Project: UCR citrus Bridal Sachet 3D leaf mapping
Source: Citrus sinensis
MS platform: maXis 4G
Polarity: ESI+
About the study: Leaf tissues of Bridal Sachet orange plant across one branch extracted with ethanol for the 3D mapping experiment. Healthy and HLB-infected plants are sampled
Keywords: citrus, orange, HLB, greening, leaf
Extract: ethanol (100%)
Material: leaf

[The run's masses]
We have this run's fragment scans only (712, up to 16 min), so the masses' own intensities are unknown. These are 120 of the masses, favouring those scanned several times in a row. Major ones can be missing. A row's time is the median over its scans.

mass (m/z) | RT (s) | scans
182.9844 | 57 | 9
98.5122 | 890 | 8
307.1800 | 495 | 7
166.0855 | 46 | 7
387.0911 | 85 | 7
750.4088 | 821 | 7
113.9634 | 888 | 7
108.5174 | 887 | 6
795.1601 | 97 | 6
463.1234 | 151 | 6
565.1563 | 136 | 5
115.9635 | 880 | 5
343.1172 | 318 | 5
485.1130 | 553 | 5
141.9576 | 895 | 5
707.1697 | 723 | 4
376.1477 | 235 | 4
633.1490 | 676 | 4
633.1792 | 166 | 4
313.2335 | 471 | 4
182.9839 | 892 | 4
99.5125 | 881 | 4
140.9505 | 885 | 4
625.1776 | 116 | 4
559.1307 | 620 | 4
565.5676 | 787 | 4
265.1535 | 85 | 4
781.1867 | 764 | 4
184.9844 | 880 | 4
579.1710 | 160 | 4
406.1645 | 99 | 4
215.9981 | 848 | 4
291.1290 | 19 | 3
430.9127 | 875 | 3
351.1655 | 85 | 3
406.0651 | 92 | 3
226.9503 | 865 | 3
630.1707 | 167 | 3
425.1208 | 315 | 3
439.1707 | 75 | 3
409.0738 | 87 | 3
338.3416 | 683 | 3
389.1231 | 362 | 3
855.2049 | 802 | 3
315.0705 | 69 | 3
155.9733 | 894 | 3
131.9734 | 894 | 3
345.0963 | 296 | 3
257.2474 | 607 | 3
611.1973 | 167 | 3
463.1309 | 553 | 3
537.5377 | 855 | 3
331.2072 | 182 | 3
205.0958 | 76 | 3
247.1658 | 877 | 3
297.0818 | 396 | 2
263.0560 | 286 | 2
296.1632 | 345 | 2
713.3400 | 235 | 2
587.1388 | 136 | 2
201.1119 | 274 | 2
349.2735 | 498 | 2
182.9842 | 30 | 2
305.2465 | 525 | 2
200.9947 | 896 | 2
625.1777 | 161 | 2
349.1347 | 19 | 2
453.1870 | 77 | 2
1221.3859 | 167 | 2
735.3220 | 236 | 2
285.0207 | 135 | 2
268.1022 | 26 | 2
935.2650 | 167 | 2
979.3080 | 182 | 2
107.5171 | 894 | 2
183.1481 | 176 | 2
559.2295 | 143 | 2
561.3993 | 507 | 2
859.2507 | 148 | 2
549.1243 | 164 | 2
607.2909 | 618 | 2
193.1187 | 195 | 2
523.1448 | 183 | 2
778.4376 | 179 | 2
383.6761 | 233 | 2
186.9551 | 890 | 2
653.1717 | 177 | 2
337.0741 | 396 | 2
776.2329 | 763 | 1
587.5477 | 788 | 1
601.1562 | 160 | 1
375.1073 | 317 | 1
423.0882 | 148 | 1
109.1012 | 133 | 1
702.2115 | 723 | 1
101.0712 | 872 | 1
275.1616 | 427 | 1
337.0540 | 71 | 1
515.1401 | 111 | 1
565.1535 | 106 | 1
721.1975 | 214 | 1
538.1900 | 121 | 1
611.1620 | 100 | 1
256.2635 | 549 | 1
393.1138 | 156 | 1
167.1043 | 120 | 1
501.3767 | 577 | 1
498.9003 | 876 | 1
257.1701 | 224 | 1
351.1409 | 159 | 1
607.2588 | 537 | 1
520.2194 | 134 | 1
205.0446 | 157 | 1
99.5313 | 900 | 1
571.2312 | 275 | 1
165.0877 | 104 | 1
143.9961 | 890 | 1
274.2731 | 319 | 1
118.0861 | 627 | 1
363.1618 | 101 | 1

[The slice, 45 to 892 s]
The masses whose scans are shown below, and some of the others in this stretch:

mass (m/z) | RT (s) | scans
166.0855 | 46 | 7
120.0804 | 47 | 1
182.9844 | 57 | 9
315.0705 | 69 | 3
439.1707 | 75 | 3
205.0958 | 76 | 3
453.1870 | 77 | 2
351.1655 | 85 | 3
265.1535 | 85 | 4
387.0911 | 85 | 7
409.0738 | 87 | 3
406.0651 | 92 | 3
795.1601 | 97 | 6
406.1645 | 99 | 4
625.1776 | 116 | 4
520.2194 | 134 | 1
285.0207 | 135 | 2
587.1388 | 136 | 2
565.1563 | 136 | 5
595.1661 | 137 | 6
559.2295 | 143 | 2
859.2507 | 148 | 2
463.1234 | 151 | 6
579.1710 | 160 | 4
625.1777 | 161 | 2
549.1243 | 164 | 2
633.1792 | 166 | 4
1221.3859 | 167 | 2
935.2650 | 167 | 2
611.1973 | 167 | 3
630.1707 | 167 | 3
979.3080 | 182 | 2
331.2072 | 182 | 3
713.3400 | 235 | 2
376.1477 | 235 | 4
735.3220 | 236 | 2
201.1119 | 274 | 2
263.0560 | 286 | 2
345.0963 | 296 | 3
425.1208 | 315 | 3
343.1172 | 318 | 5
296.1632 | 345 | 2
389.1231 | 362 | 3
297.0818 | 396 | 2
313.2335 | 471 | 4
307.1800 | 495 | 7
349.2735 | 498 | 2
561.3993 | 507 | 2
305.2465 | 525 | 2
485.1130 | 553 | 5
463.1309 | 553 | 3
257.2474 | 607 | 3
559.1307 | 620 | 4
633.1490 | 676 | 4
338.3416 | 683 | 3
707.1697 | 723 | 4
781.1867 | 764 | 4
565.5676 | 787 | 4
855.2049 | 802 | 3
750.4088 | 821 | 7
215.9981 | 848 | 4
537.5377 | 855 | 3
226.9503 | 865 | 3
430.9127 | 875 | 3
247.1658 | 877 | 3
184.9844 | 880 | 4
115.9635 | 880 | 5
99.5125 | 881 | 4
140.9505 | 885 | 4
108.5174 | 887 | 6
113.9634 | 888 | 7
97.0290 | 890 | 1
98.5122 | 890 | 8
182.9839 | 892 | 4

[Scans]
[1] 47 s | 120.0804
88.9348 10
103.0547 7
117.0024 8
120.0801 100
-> Tentative composition C8H10N+. May be an in-source fragment.

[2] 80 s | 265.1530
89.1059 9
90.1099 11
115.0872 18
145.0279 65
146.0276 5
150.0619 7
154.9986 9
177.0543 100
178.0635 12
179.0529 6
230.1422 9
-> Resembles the [M+H]+ spectrum of Diferuloyl putrescine (COc1cc(C=CC(=O)NCCCCNC(=O)C=Cc2ccc(O)c(OC)c2)ccc1O, m/z 441.2020); the precursor differs by -C10H8O3. Formula C14H20N2O3, [M+H]+. Treat the relationship as a lead only.
Peaks: 89.1059 = C4H13N2+; 115.0872 = C5H11N2O+; 145.0279 = C9H5O2+; 177.0543 = C10H9O3+

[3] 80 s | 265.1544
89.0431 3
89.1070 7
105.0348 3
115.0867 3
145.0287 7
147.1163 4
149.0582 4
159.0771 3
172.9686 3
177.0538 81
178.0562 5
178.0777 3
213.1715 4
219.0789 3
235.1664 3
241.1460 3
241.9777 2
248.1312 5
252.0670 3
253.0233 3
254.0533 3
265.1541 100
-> Feruloylputrescine, COc1cc(C=CC(=O)NCCCCN)ccc1O; C14H20N2O3, [M+H]+. No standard was run.
Peaks: 89.1070 = C4H13N2+; 115.0867 = C5H11N2O+; 145.0287 = C9H5O2+; 147.1163 = C11H15+; 149.0582 = C9H9O2+; 159.0771 = C6H11N2O3+; 177.0538 = C10H9O3+ feruloyl acylium; 265.1541 = precursor
Chance of each structure for C14H20N2O3 [M+H]+: Feruloylputrescine, COc1cc(C=CC(=O)NCCCCN)ccc1O: 94%; something else: 6%

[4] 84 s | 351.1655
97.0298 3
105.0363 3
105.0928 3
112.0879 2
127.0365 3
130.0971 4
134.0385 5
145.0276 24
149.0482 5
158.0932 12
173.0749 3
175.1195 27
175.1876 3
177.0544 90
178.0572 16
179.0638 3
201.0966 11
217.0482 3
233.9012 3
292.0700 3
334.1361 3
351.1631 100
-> Ion C16H23N4O5+, likely [M+H]+ of C16H22N4O5; structure open.
Peaks: 130.0971 = C5H12N3O+; 145.0276 = C9H5O2+; 177.0544 = C10H9O3+; 201.0966 = C7H13N4O3+
Chance of each structure for C16H22N4O5 [M+H]+: COc1cc(C=CC(=O)NC(CCCNC(=N)N)C(=O)O)ccc1O (in silico): 20%; COc1ccc(C=CC(=O)NC(CCCN=C(N)N)C(=O)O)cc1O: 6%; something else: 74%

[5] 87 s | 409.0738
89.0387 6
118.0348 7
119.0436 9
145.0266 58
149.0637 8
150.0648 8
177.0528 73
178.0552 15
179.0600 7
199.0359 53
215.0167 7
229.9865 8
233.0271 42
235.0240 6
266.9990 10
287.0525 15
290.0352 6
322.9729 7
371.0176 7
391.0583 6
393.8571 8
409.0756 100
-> [M+Na]+ of C16H18O11, probably O-Feruloylgalactaric acid, COc1cc(C=CC(=O)OC(C(=O)O)C(O)C(O)C(O)C(=O)O)ccc1O. Likely class: Organooxygen compounds.
Peaks: 89.0387 = C7H5+; 199.0359 = C10H8NaO3+; 235.0240 = C11H7O6+; 266.9990 = C7H7O11+; 391.0583 = C16H16NaO10+; 409.0756 = precursor
Chance of each structure for C16H18O11 [M+Na]+: O-Feruloylgalactaric acid, COc1cc(C=CC(=O)OC(C(=O)O)C(O)C(O)C(O)C(=O)O)ccc1O: 81%; something else: 19%

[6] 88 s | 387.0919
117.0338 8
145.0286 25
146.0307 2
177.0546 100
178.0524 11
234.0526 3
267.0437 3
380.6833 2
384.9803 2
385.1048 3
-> Appears at about the same time as scan 5, and the two masses fit one molecule, C16H18O11, as [M+Na]+ there and [M+H]+ here. That would make the ion C16H19O11+.
Peaks: 117.0338 = C8H5O+; 145.0286 = C9H5O2+; 177.0546 = C10H9O3+

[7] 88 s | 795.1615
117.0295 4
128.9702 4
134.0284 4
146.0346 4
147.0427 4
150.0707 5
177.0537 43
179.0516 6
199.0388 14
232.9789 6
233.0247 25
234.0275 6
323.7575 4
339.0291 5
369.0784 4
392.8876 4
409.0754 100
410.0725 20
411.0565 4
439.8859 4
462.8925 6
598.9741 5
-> Ion formula C32H36NaO22+; adduct and structure open. Likely class: Organooxygen compounds.
Peaks: 117.0295 = C6H6NaO+; 177.0537 = C10H9O3+; 199.0388 = C12H7O3+

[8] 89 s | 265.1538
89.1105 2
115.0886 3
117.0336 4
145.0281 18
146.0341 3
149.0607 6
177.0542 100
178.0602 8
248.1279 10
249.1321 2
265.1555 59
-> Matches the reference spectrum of Feruloylputrescine. Formula C14H20N2O3, ion [M+H]+, structure COc1cc(C=CC(=O)NCCCCN)ccc1O.
Peaks: 117.0336 = C8H5O+; 145.0281 = C9H5O2+; 149.0607 = C9H9O2+; 177.0542 = C10H9O3+ feruloyl acylium; 248.1279 = C14H18NO3+; 265.1555 = precursor

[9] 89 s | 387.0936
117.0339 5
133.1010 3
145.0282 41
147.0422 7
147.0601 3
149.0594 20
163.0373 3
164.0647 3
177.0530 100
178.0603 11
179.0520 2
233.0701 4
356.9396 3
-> Elutes with scan 5, and together they fit one molecule, C16H18O11, as [M+Na]+ there and [M+H]+ here. So this ion is probably C16H19O11+.
Peaks: 117.0339 = C8H5O+; 145.0282 = C9H5O2+; 147.0422 = C9H7O2+; 149.0594 = C9H9O2+; 177.0530 = C10H9O3+

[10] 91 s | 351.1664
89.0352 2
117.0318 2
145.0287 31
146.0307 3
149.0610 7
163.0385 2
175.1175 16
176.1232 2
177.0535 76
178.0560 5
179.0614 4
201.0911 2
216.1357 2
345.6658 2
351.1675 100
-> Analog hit: Feruloyl agmatine | COc1cc(C=CC(=O)NCCCCN=C(N)N)ccc1O | [M+H]+ | delta +43.9898 | +CO2. Formula C16H22N4O5, [M+H]+. The scaffold is a hypothesis.
Peaks: 145.0287 = C9H5O2+; 175.1175 = C6H15N4O2+; 177.0535 = C10H9O3+

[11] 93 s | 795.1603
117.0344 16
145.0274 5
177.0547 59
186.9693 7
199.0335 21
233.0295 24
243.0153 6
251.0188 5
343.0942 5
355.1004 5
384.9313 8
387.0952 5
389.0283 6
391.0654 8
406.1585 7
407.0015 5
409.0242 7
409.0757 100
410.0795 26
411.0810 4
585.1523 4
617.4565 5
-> Ion formula C32H36NaO22+; adduct and structure open.
Peaks: 117.0344 = C8H5O+; 145.0274 = C9H5O2+; 177.0547 = C10H9O3+; 233.0295 = C8H9O8+; 251.0188 = C11H7O7+

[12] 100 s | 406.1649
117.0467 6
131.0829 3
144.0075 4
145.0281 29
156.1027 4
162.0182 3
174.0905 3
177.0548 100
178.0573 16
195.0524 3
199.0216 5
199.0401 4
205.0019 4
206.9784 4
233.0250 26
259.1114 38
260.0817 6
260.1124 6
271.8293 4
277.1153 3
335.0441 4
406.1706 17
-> Tentative composition C24H24NO5+. This scan alone may not settle the call.
Peaks: 145.0281 = C9H5O2+; 156.1027 = C8H14NO2+; 177.0548 = C10H9O3+; 259.1114 = C19H15O+

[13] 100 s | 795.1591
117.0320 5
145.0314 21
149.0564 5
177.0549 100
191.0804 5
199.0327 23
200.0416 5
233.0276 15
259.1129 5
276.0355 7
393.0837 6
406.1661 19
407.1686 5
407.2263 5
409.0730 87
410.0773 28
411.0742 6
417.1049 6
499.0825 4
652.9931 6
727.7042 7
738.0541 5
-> Ion formula C32H36NaO22+; adduct and structure open.
Peaks: 149.0564 = C7H10NaO2+; 177.0549 = C10H9O3+

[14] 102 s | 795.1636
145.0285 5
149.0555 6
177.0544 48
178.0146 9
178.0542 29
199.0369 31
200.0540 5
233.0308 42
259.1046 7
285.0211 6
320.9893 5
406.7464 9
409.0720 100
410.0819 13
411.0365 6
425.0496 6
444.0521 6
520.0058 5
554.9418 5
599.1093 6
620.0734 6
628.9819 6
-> Ion formula C32H36NaO22+; adduct and structure open. Likely class: Organooxygen compounds.
Peaks: 145.0285 = C9H5O2+; 149.0555 = C7H10NaO2+; 177.0544 = C10H9O3+

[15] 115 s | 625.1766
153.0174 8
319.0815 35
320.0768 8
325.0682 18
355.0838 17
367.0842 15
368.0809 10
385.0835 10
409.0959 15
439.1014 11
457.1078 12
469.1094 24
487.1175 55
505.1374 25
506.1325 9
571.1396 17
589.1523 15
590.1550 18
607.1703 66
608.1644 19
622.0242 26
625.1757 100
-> Ion formula C28H33O16+; adduct and structure open.
Peaks: 153.0174 = C7H5O4+; 319.0815 = C16H15O7+; 325.0682 = C18H13O6+; 355.0838 = C12H19O12+; 367.0842 = C13H19O12+; 409.0959 = C15H21O13+; 457.1078 = C23H21O10+; 487.1175 = C24H23O11+; 571.1396 = C28H27O13+; 589.1523 = C28H29O14+; 625.1757 = precursor

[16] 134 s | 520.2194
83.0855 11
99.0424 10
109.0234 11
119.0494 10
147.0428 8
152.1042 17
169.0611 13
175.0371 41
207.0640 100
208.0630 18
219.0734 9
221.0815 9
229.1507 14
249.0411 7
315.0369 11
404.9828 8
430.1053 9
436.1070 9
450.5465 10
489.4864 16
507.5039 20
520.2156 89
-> Ion C26H34NO10+, likely [M+H]+ of C26H33NO10; structure open. This scan alone may not settle the call.
Peaks: 83.0855 = C6H11+; 99.0424 = C5H7O2+; 119.0494 = C8H7O+; 147.0428 = C9H7O2+; 175.0371 = C10H7O3+; 207.0640 = C11H11O4+; 221.0815 = C12H13O4+; 520.2156 = precursor
Chance of each structure for C26H33NO10 [M+H]+: CNCCc1ccc(OC2OC(COC(=O)C=Cc3cc(OC)c(O)c(OC)c3)C(O)C(O)C2O)cc1 (in silico): 19%; something else: 81%

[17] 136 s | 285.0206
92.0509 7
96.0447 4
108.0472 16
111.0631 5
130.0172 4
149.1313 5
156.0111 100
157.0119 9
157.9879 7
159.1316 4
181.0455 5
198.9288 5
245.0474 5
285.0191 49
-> [M+H]+ of C10H9ClN4O2S, probably Sulfachloropyridazine, Nc1ccc(S(=O)(=O)Nc2ccc(Cl)nn2)cc1. Likely class: Benzene and substituted derivatives.
Peaks: 96.0447 = C5H6NO+; 130.0172 = C4H5ClN3+; 156.0111 = C6H6NO2S+; 285.0191 = precursor
Chance of each structure for C10H9ClN4O2S [M+H]+: Sulfachloropyridazine, Nc1ccc(S(=O)(=O)Nc2ccc(Cl)nn2)cc1: 89%; Sulfaclozine, Nc1ccc(S(=O)(=O)Nc2cncc(Cl)n2)cc1: 4%; something else: 7%

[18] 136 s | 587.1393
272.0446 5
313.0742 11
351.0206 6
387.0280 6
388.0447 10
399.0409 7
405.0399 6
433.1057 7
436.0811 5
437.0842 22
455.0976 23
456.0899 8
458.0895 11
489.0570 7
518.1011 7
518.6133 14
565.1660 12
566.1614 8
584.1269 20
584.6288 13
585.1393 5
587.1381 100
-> Ion formula C26H28NaO14+; adduct and structure open. This scan alone may not settle the call.
Peaks: 351.0206 = C11H11O13+; 387.0280 = C16H12NaO10+; 433.1057 = C19H22NaO10+; 587.1381 = precursor

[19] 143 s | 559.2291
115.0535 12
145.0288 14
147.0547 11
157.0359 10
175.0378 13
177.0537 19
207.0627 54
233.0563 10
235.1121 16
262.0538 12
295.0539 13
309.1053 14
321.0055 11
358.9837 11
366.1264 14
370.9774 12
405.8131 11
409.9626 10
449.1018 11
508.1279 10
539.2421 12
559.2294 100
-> Ion C28H35N2O10+, likely [M+H]+ of C28H34N2O10; structure open. This scan alone may not settle the call.
Peaks: 115.0535 = C9H7+; 145.0288 = C9H5O2+; 147.0547 = C8H7N2O+; 175.0378 = C10H7O3+; 177.0537 = C10H9O3+; 207.0627 = C11H11O4+; 233.0563 = C11H9N2O4+; 235.1121 = C17H15O+; 262.0538 = C9H12NO8+; 309.1053 = C14H17N2O6+; 559.2294 = precursor
Chance of each structure for C28H34N2O10 [M+H]+: CNCCc1c[nH]c2ccc(OC3OC(COC(=O)C=Cc4cc(OC)c(O)c(OC)c4)C(O)C(O)C3O)cc12 (in silico): 12%; something else: 88%

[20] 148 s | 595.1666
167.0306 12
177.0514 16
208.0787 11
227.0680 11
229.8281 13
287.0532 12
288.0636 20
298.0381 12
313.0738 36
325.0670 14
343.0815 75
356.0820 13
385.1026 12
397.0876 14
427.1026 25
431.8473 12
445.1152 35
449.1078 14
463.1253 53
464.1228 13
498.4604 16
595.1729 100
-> Mass differences fit C5H8O4 to 463.1253, C6H10O4 to 449.1078.

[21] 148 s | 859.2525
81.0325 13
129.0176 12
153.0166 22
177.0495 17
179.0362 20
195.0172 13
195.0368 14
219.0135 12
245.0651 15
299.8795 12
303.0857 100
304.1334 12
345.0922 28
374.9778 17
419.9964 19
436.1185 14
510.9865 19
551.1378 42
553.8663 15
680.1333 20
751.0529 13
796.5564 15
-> Tentative composition C37H47O23+. This scan alone may not settle the call.
Peaks: 81.0325 = C5H5O+; 129.0176 = C5H5O4+; 153.0166 = C7H5O4+; 219.0135 = C7H7O8+; 245.0651 = C10H13O7+; 303.0857 = C16H15O6+; 510.9865 = C15H11O20+; 551.1378 = C25H27O14+

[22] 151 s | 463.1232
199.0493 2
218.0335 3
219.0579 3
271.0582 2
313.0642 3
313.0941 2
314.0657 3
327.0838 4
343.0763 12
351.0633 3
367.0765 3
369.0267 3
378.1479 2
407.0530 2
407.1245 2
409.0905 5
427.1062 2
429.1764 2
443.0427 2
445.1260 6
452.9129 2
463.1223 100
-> Tentative composition C22H23O11+.

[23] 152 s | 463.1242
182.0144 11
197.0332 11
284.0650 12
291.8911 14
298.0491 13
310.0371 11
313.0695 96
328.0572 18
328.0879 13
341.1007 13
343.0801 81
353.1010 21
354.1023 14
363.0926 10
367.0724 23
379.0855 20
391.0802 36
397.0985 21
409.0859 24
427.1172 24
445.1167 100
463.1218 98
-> Ion formula C22H23O11+; adduct and structure open.
Peaks: 313.0695 = C17H13O6+; 341.1007 = C19H17O6+; 343.0801 = C18H15O7+; 353.1010 = C20H17O6+; 363.0926 = C14H19O11+; 391.0802 = C22H15O7+; 463.1218 = precursor

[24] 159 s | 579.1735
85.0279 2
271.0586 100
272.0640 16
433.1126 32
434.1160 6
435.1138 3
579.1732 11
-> Tentatively Isorhoifolin, CC1OC(OCC2OC(Oc3cc(O)c4c(=O)cc(-c5ccc(O)cc5)oc4c3)C(O)C(O)C2O)C(O)C(O)C1O or a related isomer (C27H30O14, [M+H]+).
Peaks: 271.0586 = C15H11O5+; 433.1126 = C21H21O10+; 579.1732 = precursor

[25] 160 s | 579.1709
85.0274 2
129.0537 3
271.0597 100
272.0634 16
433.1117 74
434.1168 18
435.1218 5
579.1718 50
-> Tentatively Isorhoifolin, CC1OC(OCC2OC(Oc3cc(O)c4c(=O)cc(-c5ccc(O)cc5)oc4c3)C(O)C(O)C2O)C(O)C(O)C1O or a related isomer (C27H30O14, [M+H]+).
Peaks: 271.0597 = C15H11O5+; 433.1117 = C21H21O10+; 579.1718 = precursor

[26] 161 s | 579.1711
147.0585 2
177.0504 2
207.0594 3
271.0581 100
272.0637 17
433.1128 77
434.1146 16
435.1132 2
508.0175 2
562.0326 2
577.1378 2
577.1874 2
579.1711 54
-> Tentatively Isorhoifolin, CC1OC(OCC2OC(Oc3cc(O)c4c(=O)cc(-c5ccc(O)cc5)oc4c3)C(O)C(O)C2O)C(O)C(O)C1O or a related isomer (C27H30O14, [M+H]+).
Peaks: 271.0581 = C15H11O5+; 433.1128 = C21H21O10+; 579.1711 = precursor

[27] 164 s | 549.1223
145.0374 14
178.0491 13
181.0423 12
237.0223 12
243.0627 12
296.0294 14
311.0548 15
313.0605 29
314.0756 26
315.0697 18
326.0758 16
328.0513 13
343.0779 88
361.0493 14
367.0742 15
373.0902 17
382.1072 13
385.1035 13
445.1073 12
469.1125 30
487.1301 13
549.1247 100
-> Ion C25H25O14+, likely [M+H]+ of C25H24O14; structure open. This scan alone may not settle the call.
Peaks: 237.0223 = C7H9O9+; 243.0627 = C14H11O4+; 311.0548 = C17H11O6+; 315.0697 = C13H15O9+; 343.0779 = C18H15O7+; 373.0902 = C19H17O8+; 385.1035 = C24H17O5+; 445.1073 = C22H21O10+; 469.1125 = C24H21O10+; 549.1247 = precursor

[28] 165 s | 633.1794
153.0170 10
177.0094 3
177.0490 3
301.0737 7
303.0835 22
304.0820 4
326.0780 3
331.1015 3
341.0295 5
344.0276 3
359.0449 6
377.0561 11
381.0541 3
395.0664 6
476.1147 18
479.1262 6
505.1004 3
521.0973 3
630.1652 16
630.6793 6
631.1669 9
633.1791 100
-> [M+Na]+ of C28H34O15; probably COc1cc(C2CC(=O)c3c(O)cc(OC4OC(CO)C(O)C(O)C4OC4OC(C)C(O)C(O)C4O)cc3O2)ccc1O or a near isomer.
Peaks: 153.0170 = C7H5O4+; 301.0737 = C9H17O11+; 377.0561 = C10H17O15+; 381.0541 = C18H14NaO8+; 479.1262 = C24H24NaO9+; 505.1004 = C23H21O13+; 633.1791 = precursor

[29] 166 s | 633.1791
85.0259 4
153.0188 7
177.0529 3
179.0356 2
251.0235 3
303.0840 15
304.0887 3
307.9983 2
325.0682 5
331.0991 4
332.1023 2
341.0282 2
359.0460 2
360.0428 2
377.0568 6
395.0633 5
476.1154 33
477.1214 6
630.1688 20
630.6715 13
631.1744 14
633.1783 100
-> [M+Na]+ of C28H34O15; probably COc1cc(C2CC(=O)c3c(O)cc(OC4OC(CO)C(O)C(O)C4OC4OC(C)C(O)C(O)C4O)cc3O2)ccc1O or a near isomer.
Peaks: 85.0259 = C2H6NaO2+; 153.0188 = C7H5O4+; 359.0460 = C10H15O14+; 377.0568 = C10H17O15+

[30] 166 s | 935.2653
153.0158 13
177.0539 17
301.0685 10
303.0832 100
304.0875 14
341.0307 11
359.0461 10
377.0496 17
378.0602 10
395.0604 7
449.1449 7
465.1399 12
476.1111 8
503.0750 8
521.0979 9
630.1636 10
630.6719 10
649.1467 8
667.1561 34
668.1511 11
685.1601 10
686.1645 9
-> Tentative composition C39H51O26+.
Peaks: 177.0539 = C10H9O3+; 301.0685 = C16H13O6+; 303.0832 = C16H15O6+; 377.0496 = C17H13O10+; 395.0604 = C17H15O11+; 521.0979 = C16H25O19+; 649.1467 = C22H33O22+; 667.1561 = C22H35O23+

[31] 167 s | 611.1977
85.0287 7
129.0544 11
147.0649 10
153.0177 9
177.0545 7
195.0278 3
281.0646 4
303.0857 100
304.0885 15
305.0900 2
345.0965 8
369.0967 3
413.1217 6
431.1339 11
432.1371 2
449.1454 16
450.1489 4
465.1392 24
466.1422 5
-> Comes out with scan 28, and the two masses fit one molecule, C28H34O15, as [M+Na]+ there and [M+H]+ here. Without that clue: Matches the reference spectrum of Hesperidin. Formula C28H34O15, ion [M+H]+, structure COc1ccc(C2CC(=O)c3c(O)cc(OC4OC(COC5OC(C)C(O)C(O)C5O)C(O)C(O)C4O)cc3O2)cc1O. No standard was run, so an isomer is possible.
Peaks: 85.0287 = C4H5O2+; 129.0544 = C6H9O3+; 147.0649 = C6H11O4+; 153.0177 = C7H5O4+; 177.0545 = C10H9O3+; 195.0278 = C9H7O5+; 303.0857 = C16H15O6+; 345.0965 = C18H17O7+; 369.0967 = C20H17O7+; 413.1217 = C22H21O8+; 431.1339 = C22H23O9+; 449.1454 = C22H25O10+; 465.1392 = C22H25O11+

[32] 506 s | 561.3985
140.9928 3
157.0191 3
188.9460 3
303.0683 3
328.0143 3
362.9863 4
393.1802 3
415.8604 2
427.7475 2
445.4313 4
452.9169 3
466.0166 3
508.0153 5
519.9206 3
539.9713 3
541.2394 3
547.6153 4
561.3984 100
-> Tentative composition C28H58NaO9+. This ion alone may not settle the call.

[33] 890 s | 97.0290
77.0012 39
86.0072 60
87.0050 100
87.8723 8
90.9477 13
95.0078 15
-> Tentative composition C5H5O2+. This scan alone may not settle the call.

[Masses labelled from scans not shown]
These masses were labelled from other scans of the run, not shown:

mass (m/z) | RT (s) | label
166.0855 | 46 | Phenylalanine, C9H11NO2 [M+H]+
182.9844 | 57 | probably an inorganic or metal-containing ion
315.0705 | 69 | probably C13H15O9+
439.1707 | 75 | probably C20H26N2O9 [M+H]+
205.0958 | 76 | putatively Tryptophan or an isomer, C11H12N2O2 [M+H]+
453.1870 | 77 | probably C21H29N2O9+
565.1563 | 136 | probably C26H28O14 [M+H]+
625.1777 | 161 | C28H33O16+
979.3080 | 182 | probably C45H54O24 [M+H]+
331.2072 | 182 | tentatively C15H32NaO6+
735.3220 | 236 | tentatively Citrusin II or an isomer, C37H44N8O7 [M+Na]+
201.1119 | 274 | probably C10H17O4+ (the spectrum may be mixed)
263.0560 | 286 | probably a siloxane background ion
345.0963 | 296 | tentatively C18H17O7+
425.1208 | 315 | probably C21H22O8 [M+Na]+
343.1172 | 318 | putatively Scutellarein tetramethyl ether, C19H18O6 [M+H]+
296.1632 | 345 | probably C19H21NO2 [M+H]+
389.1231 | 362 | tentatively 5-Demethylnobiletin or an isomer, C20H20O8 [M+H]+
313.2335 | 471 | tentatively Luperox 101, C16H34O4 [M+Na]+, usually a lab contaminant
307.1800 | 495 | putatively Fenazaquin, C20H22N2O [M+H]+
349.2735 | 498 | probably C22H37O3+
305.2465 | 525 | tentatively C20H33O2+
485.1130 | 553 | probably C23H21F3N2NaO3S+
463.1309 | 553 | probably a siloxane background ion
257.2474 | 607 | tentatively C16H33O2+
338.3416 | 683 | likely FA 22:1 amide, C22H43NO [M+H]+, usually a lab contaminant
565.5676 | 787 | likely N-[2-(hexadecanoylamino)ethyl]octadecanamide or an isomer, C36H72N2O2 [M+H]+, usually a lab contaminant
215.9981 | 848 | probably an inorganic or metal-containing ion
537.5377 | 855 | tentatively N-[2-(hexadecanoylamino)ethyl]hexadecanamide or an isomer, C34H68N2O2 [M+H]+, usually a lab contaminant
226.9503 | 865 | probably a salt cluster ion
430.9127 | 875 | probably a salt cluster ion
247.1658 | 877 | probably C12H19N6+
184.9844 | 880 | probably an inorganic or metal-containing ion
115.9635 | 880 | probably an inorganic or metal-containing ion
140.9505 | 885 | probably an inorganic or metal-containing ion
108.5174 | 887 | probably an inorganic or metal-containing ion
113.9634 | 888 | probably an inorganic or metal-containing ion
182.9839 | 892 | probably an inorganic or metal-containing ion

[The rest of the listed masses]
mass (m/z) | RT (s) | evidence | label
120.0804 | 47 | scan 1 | tentatively C8H10N+
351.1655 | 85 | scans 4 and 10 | probably C16H22N4O5 [M+H]+
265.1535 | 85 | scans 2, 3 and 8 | Feruloylputrescine, C14H20N2O3 [M+H]+
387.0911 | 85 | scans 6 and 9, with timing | probably [M+H]+ of the molecule that gives 409.0738 (likely O-Feruloylgalactaric acid)
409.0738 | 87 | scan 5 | likely O-Feruloylgalactaric acid, C16H18O11 [M+Na]+
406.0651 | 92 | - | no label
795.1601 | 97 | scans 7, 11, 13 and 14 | C32H36NaO22+
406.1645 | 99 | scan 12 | tentatively C24H24NO5+
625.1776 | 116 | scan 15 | C28H33O16+
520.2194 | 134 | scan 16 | probably C26H33NO10 [M+H]+
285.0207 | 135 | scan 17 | likely Sulfachloropyridazine, C10H9ClN4O2S [M+H]+, often an added standard
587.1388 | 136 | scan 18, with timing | probably [M+Na]+ of the molecule that gives 565.1563 (C26H28O14)
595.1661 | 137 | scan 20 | no label
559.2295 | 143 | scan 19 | probably C28H34N2O10 [M+H]+
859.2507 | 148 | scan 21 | tentatively C37H47O23+
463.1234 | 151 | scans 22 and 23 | tentatively C22H23O11+
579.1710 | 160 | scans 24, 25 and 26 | tentatively Isorhoifolin or an isomer, C27H30O14 [M+H]+
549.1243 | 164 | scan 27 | probably C25H24O14 [M+H]+
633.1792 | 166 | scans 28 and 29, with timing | likely COc1cc(C2CC(=O)c3c(O)cc(OC4OC(CO)C(O)C(O)C4OC4OC(C)C(O)C(O)C4O)cc3O2)ccc1O or an isomer, C28H34O15 [M+Na]+, though it may just be [M+Na]+ of the molecule that gives 611.1973 (putatively Hesperidin or an isomer)
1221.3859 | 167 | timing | probably [2M+H]+ of the molecule that gives 611.1973 (putatively Hesperidin or an isomer)
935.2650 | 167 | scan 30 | tentatively C39H51O26+
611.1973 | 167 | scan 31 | putatively Hesperidin or an isomer, C28H34O15 [M+H]+
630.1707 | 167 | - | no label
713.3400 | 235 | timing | probably [M+H]+ of the molecule that gives 735.3220 (tentatively Citrusin II or an isomer)
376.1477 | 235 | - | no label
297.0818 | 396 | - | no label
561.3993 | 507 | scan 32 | tentatively C28H58NaO9+
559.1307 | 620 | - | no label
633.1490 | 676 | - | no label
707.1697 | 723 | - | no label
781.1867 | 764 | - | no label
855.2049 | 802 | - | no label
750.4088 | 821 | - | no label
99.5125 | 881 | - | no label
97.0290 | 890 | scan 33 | tentatively C5H5O2+
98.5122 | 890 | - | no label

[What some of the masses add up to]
- At 87 s, 2 masses probably come from one molecule, likely O-Feruloylgalactaric acid (C16H18O11): 409.0738 [M+Na]+ and 387.0911 [M+H]+.
- At 136 s, 2 masses probably come from one molecule, C26H28O14: 565.1563 [M+H]+ and 587.1388 [M+Na]+.
- At 167 s, 2 masses probably come from one molecule, putatively Hesperidin or an isomer (C28H34O15): 611.1973 [M+H]+ and 1221.3859 [2M+H]+.
- At 236 s, 2 masses probably come from one molecule, tentatively Citrusin II or an isomer (C37H44N8O7): 735.3220 [M+Na]+ and 713.3400 [M+H]+.